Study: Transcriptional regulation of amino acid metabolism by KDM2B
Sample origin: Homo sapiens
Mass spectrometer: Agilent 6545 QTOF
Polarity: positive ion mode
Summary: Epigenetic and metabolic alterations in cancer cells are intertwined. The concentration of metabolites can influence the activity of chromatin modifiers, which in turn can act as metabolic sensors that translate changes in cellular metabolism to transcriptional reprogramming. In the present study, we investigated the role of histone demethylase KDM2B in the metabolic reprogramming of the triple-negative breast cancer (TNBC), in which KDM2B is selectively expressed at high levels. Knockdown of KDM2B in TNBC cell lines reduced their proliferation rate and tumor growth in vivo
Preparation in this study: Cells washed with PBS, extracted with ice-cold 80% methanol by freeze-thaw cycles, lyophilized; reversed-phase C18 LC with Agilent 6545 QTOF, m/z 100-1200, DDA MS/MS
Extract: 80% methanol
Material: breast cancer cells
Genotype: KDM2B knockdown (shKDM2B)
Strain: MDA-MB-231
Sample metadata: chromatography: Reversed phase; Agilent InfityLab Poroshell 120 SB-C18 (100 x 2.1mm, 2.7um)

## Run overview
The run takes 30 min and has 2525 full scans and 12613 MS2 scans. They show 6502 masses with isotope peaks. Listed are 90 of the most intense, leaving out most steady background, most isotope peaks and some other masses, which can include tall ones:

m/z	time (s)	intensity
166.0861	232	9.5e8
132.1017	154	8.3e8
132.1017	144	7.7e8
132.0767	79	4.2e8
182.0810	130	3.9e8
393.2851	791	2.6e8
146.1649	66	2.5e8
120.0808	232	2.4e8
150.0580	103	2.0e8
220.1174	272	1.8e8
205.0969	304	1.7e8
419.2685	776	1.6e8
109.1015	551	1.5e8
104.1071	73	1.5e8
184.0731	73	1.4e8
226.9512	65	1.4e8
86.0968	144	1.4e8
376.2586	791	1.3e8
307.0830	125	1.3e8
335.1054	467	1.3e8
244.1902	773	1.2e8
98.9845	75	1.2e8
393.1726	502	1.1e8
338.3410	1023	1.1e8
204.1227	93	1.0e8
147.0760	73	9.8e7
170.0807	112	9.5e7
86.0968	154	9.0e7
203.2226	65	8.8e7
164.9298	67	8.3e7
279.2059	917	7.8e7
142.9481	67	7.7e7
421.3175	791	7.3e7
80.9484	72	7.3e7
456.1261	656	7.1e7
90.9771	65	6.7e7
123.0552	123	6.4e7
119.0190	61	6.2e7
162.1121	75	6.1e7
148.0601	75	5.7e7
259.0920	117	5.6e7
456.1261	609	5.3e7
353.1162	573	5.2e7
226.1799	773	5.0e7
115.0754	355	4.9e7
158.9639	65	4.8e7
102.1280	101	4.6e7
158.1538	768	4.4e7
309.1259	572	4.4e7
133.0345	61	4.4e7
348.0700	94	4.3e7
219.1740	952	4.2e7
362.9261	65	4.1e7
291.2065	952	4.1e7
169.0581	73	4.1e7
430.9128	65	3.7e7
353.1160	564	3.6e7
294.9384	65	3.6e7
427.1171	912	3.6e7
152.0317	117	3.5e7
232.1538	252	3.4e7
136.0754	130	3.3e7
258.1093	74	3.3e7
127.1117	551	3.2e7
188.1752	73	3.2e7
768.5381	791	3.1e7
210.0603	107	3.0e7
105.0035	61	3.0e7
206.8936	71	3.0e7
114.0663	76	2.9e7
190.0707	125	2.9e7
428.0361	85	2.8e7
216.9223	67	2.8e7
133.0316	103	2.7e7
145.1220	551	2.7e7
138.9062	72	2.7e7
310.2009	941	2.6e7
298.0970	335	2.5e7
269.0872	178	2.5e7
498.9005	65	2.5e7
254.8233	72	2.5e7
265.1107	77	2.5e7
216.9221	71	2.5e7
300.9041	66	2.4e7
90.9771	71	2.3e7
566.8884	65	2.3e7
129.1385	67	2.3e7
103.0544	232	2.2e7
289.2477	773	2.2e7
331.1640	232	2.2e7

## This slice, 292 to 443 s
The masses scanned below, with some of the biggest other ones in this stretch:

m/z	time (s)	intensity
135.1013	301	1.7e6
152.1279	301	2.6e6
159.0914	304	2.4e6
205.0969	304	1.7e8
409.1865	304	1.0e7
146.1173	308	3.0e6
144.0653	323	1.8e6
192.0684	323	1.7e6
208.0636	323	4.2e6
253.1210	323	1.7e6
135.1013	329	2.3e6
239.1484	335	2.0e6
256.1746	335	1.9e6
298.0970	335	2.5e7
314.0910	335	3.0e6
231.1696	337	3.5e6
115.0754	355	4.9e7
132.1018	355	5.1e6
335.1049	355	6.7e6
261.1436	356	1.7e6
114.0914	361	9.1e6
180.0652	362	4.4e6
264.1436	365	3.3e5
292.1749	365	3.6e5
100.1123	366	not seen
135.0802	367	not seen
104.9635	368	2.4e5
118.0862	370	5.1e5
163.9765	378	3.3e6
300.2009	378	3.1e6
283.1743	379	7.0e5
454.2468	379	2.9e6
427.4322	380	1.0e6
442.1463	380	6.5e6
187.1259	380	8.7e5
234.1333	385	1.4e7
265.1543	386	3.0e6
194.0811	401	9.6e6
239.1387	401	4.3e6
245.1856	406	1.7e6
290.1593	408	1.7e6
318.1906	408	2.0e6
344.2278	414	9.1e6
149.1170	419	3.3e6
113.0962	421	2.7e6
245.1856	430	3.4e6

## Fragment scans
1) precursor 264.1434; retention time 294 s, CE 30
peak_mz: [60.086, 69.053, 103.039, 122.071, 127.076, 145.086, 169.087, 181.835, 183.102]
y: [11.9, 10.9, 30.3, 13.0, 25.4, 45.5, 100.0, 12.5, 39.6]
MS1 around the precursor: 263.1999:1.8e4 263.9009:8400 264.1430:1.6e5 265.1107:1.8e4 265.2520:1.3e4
Likely formula C11H18O6 ([M+NH4]+, ion C11H22NO6+). Confidence 0.93.
Peak formulas, by exact mass: m/z 183.102 C10H15O3+ | m/z 169.087 C9H13O3+ | m/z 145.086 C7H13O3+ | m/z 127.076 C7H11O2+ | m/z 103.039 C4H7O3+

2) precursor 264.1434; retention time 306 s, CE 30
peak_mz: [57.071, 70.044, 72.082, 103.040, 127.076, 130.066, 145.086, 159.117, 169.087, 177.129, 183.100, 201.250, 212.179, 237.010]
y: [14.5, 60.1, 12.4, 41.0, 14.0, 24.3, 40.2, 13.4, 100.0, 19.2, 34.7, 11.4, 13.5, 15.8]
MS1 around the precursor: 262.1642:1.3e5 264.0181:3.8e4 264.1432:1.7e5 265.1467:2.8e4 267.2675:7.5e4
Composition C11H22NO6+; not identified further. Confidence 0.98.
Peak formulas, by exact mass: m/z 169.087 C9H13O3+ | m/z 145.086 C7H13O3+ | m/z 127.076 C7H11O2+ | m/z 103.040 C4H7O3+ | m/z 57.071 C4H9+

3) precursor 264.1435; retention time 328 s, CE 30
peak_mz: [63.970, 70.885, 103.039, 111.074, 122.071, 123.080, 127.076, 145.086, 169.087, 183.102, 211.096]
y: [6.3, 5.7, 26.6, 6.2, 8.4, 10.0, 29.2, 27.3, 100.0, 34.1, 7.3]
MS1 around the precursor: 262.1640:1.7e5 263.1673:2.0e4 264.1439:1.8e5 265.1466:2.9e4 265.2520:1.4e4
Likely formula C11H18O6 ([M+NH4]+, ion C11H22NO6+). Confidence 0.94.
Peak formulas, by exact mass: m/z 183.102 C10H15O3+ | m/z 169.087 C9H13O3+ | m/z 145.086 C7H13O3+ | m/z 127.076 C7H11O2+ | m/z 123.080 C8H11O+ | m/z 103.039 C4H7O3+

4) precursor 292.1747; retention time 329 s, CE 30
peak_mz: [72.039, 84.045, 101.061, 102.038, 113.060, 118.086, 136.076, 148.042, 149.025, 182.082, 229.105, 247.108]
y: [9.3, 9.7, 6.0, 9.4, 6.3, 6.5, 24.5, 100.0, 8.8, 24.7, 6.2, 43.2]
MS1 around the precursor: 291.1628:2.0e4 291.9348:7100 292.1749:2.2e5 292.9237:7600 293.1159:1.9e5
By mass alone: 136.076 C8H10NO+, 113.060 C6H9O2+. Formula: undetermined. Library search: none.

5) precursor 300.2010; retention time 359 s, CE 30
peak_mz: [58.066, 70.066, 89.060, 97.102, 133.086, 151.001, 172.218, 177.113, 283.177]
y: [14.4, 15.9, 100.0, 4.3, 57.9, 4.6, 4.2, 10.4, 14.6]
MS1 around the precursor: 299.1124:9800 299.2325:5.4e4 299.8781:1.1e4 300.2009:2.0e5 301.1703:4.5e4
Best structure, with high confidence: Hexaethylene glycol, OCCOCCOCCOCCOCCOCCO (C12H26O7, [M+NH4]+). Confidence 0.91. Likely class: Organooxygen compounds.
Ranked candidates for C12H26O7 [M+NH4]+: Hexaethylene glycol, OCCOCCOCCOCCOCCOCCO (91%) | not listed (9%)
Peak formulas, by exact mass: m/z 133.086 C6H13O3+ (piece *CCOCCOCCO) | m/z 97.102 C7H13+ | m/z 89.060 C4H9O2+ (piece *CCOCCO)

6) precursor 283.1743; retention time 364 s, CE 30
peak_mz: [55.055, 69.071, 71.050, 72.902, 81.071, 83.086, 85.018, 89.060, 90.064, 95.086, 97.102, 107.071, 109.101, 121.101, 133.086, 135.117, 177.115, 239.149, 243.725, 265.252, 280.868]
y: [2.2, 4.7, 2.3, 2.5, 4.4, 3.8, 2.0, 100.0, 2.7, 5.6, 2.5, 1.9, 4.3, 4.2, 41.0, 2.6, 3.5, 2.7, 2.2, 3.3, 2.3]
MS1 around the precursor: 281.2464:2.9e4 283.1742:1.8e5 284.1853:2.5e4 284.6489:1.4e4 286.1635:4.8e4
Comes out with scan 5, and together they fit one molecule, C12H26O7, as [M+NH4]+ there and [M+H]+ here. Best structure, with high confidence: Hexaethylene glycol, OCCOCCOCCOCCOCCOCCO (C12H26O7, [M+H]+). Confidence 0.92. Likely class: Organooxygen compounds.
Ranked candidates for C12H26O7 [M+H]+: Hexaethylene glycol, OCCOCCOCCOCCOCCOCCO (92%) | not listed (8%)
Peak formulas, by exact mass: m/z 133.086 C6H13O3+ (piece *CCOCCOCCO) | m/z 121.101 C9H13+ | m/z 109.101 C8H13+ | m/z 95.086 C7H11+ | m/z 89.060 C4H9O2+ (piece *CCOCCO) | m/z 81.071 C6H9+ | m/z 69.071 C5H9+

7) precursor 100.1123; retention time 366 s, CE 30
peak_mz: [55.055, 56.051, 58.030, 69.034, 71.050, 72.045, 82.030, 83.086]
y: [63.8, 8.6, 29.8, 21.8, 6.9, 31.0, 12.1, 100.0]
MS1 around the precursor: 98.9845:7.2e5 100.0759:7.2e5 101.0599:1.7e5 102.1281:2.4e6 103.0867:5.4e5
Composition C6H14N+; not identified further. Confidence 0.97.
Peak formulas, by exact mass: m/z 83.086 C6H11+ | m/z 56.051 C3H6N+ | m/z 55.055 C4H7+

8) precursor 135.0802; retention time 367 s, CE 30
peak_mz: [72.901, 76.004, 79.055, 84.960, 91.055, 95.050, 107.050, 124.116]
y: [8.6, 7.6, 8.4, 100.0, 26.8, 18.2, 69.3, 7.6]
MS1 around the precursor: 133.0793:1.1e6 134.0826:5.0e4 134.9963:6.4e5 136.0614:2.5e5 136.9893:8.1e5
Composition C9H11O+; not identified further. Confidence 1.00.
Ranked candidates for C9H10O [M+H]+: anol, CC=Cc1ccc(O)cc1 (12%) | not listed (88%)
Peak formulas, by exact mass: m/z 107.050 C7H7O+ | m/z 95.050 C6H7O+ | m/z 91.055 C7H7+ | m/z 79.055 C6H7+

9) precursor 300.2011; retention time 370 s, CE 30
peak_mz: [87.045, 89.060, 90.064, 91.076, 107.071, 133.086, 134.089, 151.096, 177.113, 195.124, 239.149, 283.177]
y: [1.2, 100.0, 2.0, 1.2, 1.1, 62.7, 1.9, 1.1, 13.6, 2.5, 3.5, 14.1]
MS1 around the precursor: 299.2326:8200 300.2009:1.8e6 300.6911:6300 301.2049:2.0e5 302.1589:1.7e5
Best structure, with high confidence: Hexaethylene glycol, OCCOCCOCCOCCOCCOCCO (C12H26O7, [M+NH4]+). Confidence 0.94. Likely class: Organooxygen compounds.
Ranked candidates for C12H26O7 [M+NH4]+: Hexaethylene glycol, OCCOCCOCCOCCOCCOCCO (94%) | not listed (6%)
Peak formulas, by exact mass: m/z 283.177 C12H27O7+ | m/z 133.086 C6H13O3+ (piece *CCOCCOCCO) | m/z 89.060 C4H9O2+ (piece *CCOCCO)

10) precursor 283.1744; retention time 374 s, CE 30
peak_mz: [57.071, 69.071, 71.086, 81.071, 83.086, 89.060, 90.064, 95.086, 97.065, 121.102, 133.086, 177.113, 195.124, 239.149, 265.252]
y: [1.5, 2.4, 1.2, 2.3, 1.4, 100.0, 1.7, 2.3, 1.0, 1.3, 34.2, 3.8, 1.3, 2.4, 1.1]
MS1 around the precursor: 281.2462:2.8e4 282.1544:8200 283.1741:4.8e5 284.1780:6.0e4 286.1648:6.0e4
This mass peaks at the same time as that of scan 5, and together they fit one molecule, C12H26O7, as [M+NH4]+ there and [M+H]+ here. C12H26O7, seen as [M+H]+. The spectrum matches Hexaethylene glycol, C(O)COCCOCCOCCOCCOCCO (MSI level 2).
Peak formulas, by exact mass: m/z 239.149 C10H23O6+ | m/z 177.113 C8H17O4+ (piece *CCOCCOCCOCCO) | m/z 133.086 C6H13O3+ (piece *CCOCCOCCO) | m/z 89.060 C4H9O2+ (piece *CCOCCO)

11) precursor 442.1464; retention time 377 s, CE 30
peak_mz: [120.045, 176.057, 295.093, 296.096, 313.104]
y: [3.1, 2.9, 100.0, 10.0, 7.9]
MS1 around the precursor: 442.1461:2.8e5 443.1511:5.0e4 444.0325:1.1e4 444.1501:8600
Level 2: folic acid | C19H19N7O6 | [M+H]+ | OC(=O)CCC(NC(=O)c1ccc(NCc2cnc3[nH]c(N)nc(=O)c3n2)cc1)C(=O)O No standard was run, so an isomer is possible. (Organic acids and derivatives / Carboxylic acids and derivatives).
Peak formulas, by exact mass: m/z 295.093 C13H15N2O6+ | m/z 176.057 C7H6N5O+ (piece *Cc1cnc2[nH]c(N)nc(=O)c2n1) | m/z 120.045 C7H6NO+

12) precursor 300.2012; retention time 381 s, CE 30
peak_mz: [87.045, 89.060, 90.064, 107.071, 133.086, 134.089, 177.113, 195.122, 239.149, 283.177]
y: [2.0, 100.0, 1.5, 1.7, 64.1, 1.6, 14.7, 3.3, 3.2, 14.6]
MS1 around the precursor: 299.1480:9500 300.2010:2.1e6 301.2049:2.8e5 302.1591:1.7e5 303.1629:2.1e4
Best structure, with high confidence: Hexaethylene glycol, OCCOCCOCCOCCOCCOCCO (C12H26O7, [M+NH4]+). Confidence 0.94. Likely class: Organooxygen compounds.
Ranked candidates for C12H26O7 [M+NH4]+: Hexaethylene glycol, OCCOCCOCCOCCOCCOCCO (94%) | not listed (6%)
Peak formulas, by exact mass: m/z 283.177 C12H27O7+ | m/z 133.086 C6H13O3+ (piece *CCOCCOCCO) | m/z 89.060 C4H9O2+ (piece *CCOCCO)

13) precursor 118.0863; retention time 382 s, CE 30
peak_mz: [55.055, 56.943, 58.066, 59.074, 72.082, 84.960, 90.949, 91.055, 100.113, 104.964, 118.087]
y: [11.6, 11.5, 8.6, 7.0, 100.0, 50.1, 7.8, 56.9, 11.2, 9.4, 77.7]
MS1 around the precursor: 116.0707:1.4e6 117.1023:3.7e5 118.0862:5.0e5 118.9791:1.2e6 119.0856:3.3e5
Composition C5H12NO2+; not identified further.

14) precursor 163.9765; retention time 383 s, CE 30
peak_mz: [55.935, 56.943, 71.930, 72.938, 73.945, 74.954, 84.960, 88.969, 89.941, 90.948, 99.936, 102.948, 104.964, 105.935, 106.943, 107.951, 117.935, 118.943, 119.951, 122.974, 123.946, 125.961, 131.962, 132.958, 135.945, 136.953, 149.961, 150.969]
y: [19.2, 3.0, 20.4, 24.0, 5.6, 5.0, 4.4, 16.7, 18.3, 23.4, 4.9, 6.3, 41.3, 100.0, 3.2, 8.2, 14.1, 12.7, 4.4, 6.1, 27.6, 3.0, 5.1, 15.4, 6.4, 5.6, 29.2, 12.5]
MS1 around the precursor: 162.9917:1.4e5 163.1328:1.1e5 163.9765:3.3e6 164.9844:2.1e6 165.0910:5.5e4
Reads as inorganic or metal-containing ion. Confidence 0.80.

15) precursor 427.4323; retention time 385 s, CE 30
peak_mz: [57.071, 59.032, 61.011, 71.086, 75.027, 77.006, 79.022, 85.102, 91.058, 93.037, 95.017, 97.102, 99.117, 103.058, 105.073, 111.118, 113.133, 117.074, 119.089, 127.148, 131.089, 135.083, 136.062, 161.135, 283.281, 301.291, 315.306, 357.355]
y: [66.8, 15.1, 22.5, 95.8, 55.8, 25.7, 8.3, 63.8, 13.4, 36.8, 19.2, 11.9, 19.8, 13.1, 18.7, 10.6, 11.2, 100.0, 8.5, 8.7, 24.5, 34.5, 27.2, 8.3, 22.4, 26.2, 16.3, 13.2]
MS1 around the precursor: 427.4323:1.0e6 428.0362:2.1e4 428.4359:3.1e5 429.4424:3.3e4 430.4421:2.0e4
By mass alone: 136.062 C5H6N5+, 113.133 C8H17+, 111.118 C8H15+, 99.117 C7H15+, 97.102 C7H13+, 85.102 C6H13+, 71.086 C5H11+. Formula: undetermined. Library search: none.

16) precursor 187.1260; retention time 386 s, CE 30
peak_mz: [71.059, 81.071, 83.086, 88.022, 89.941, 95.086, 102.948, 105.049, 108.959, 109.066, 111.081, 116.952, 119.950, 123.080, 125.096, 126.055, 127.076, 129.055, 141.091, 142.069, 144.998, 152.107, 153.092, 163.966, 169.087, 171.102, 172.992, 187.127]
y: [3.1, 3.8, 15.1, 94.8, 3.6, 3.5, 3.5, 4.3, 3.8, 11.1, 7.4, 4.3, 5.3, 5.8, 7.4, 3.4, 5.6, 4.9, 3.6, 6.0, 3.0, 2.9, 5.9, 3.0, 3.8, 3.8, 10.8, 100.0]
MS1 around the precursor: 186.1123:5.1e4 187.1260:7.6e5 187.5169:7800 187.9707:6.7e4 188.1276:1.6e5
Likely formula C9H18N2S ([M+H]+, ion C9H19N2S+). Confidence 0.72.
Ranked candidates for C9H18N2S [M+H]+: 3-cyclohexyl-1,1-dimethylthiourea, CN(C)C(=S)NC1CCCCC1 (45%) | not listed (55%)
Peak formulas, by exact mass: m/z 187.127 precursor | m/z 142.069 C7H12NS+ | m/z 105.049 C3H9N2S+ | m/z 88.022 C3H6NS+ | m/z 83.086 C6H11+

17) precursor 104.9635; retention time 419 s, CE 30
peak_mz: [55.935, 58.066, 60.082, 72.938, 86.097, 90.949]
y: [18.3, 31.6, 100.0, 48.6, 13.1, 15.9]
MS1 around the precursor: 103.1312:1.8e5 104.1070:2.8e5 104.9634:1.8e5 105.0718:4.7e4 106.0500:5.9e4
Likely iron adduct ion: FeCH5O2+. Confidence 0.97.

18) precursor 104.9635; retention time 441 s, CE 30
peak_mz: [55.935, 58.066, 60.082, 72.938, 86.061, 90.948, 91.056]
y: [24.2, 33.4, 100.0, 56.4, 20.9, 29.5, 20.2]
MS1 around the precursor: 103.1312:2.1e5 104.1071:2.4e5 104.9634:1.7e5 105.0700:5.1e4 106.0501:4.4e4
Likely iron adduct ion: FeCH5O2+. Confidence 0.97.

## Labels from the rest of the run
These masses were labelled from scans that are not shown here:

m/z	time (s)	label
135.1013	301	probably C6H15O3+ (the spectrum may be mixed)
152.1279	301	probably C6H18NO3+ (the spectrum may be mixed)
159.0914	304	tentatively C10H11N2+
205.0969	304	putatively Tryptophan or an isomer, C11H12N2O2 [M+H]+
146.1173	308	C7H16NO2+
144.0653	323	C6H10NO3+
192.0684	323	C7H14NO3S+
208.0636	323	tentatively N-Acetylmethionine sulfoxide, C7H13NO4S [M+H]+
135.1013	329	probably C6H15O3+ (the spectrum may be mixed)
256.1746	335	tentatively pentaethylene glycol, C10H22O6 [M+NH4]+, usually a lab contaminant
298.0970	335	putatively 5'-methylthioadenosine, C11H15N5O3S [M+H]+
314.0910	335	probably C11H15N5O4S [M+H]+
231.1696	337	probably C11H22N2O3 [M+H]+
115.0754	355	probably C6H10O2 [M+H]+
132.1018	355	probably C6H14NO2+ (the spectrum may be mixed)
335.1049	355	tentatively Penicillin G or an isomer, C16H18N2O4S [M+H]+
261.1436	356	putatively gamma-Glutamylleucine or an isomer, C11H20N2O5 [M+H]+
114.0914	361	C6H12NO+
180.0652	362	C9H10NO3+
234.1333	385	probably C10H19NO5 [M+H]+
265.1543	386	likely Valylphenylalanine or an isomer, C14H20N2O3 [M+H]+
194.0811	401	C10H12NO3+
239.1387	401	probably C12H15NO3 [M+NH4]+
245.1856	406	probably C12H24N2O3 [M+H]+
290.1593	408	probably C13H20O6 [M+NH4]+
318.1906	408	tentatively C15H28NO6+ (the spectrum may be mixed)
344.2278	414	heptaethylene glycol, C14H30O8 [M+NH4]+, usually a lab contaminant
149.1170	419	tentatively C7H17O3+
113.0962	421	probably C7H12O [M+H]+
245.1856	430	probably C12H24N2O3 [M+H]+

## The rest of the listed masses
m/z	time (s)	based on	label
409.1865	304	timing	probably [2M+H]+ of the molecule that gives 205.0969 (putatively Tryptophan or an isomer)
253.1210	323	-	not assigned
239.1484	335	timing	probably [M+H]+ of the molecule that gives 256.1746 (tentatively pentaethylene glycol), usually a lab contaminant
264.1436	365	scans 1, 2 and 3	probably C11H18O6 [M+NH4]+
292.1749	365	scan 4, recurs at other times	not assigned (perhaps background, or a peak's tail)
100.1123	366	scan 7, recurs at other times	C6H14N+ (not in the survey scan, so doubtful) (perhaps background, or a peak's tail)
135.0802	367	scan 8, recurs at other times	C9H11O+ (not in the survey scan, so doubtful) (perhaps background, or a peak's tail)
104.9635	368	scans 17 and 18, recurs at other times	probably an iron adduct ion (perhaps background, or a peak's tail)
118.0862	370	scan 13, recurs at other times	probably C5H12NO2+ (perhaps background, or a peak's tail)
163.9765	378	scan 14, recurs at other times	probably an inorganic or metal-containing ion (perhaps background, or a peak's tail)
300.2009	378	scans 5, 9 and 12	Hexaethylene glycol, C12H26O7 [M+NH4]+, usually a lab contaminant
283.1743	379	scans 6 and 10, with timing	probably [M+H]+ of the molecule that gives 300.2009 (Hexaethylene glycol), usually a lab contaminant
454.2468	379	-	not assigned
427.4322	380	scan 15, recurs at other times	not assigned (perhaps background, or a peak's tail)
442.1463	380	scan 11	putatively folic acid, C19H19N7O6 [M+H]+
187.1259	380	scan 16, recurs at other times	probably C9H18N2S [M+H]+ (perhaps background, or a peak's tail)

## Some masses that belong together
- At 304 s, 2 masses probably come from one molecule, putatively Tryptophan or an isomer (C11H12N2O2): 205.0969 [M+H]+ and 409.1865 [2M+H]+.
- At 335 s, 2 masses probably come from one molecule, tentatively pentaethylene glycol (C10H22O6), usually a lab contaminant: 256.1746 [M+NH4]+ and 239.1484 [M+H]+.
- At 378 s, 2 masses probably come from one molecule, Hexaethylene glycol (C12H26O7), usually a lab contaminant: 300.2009 [M+NH4]+ and 283.1743 [M+H]+.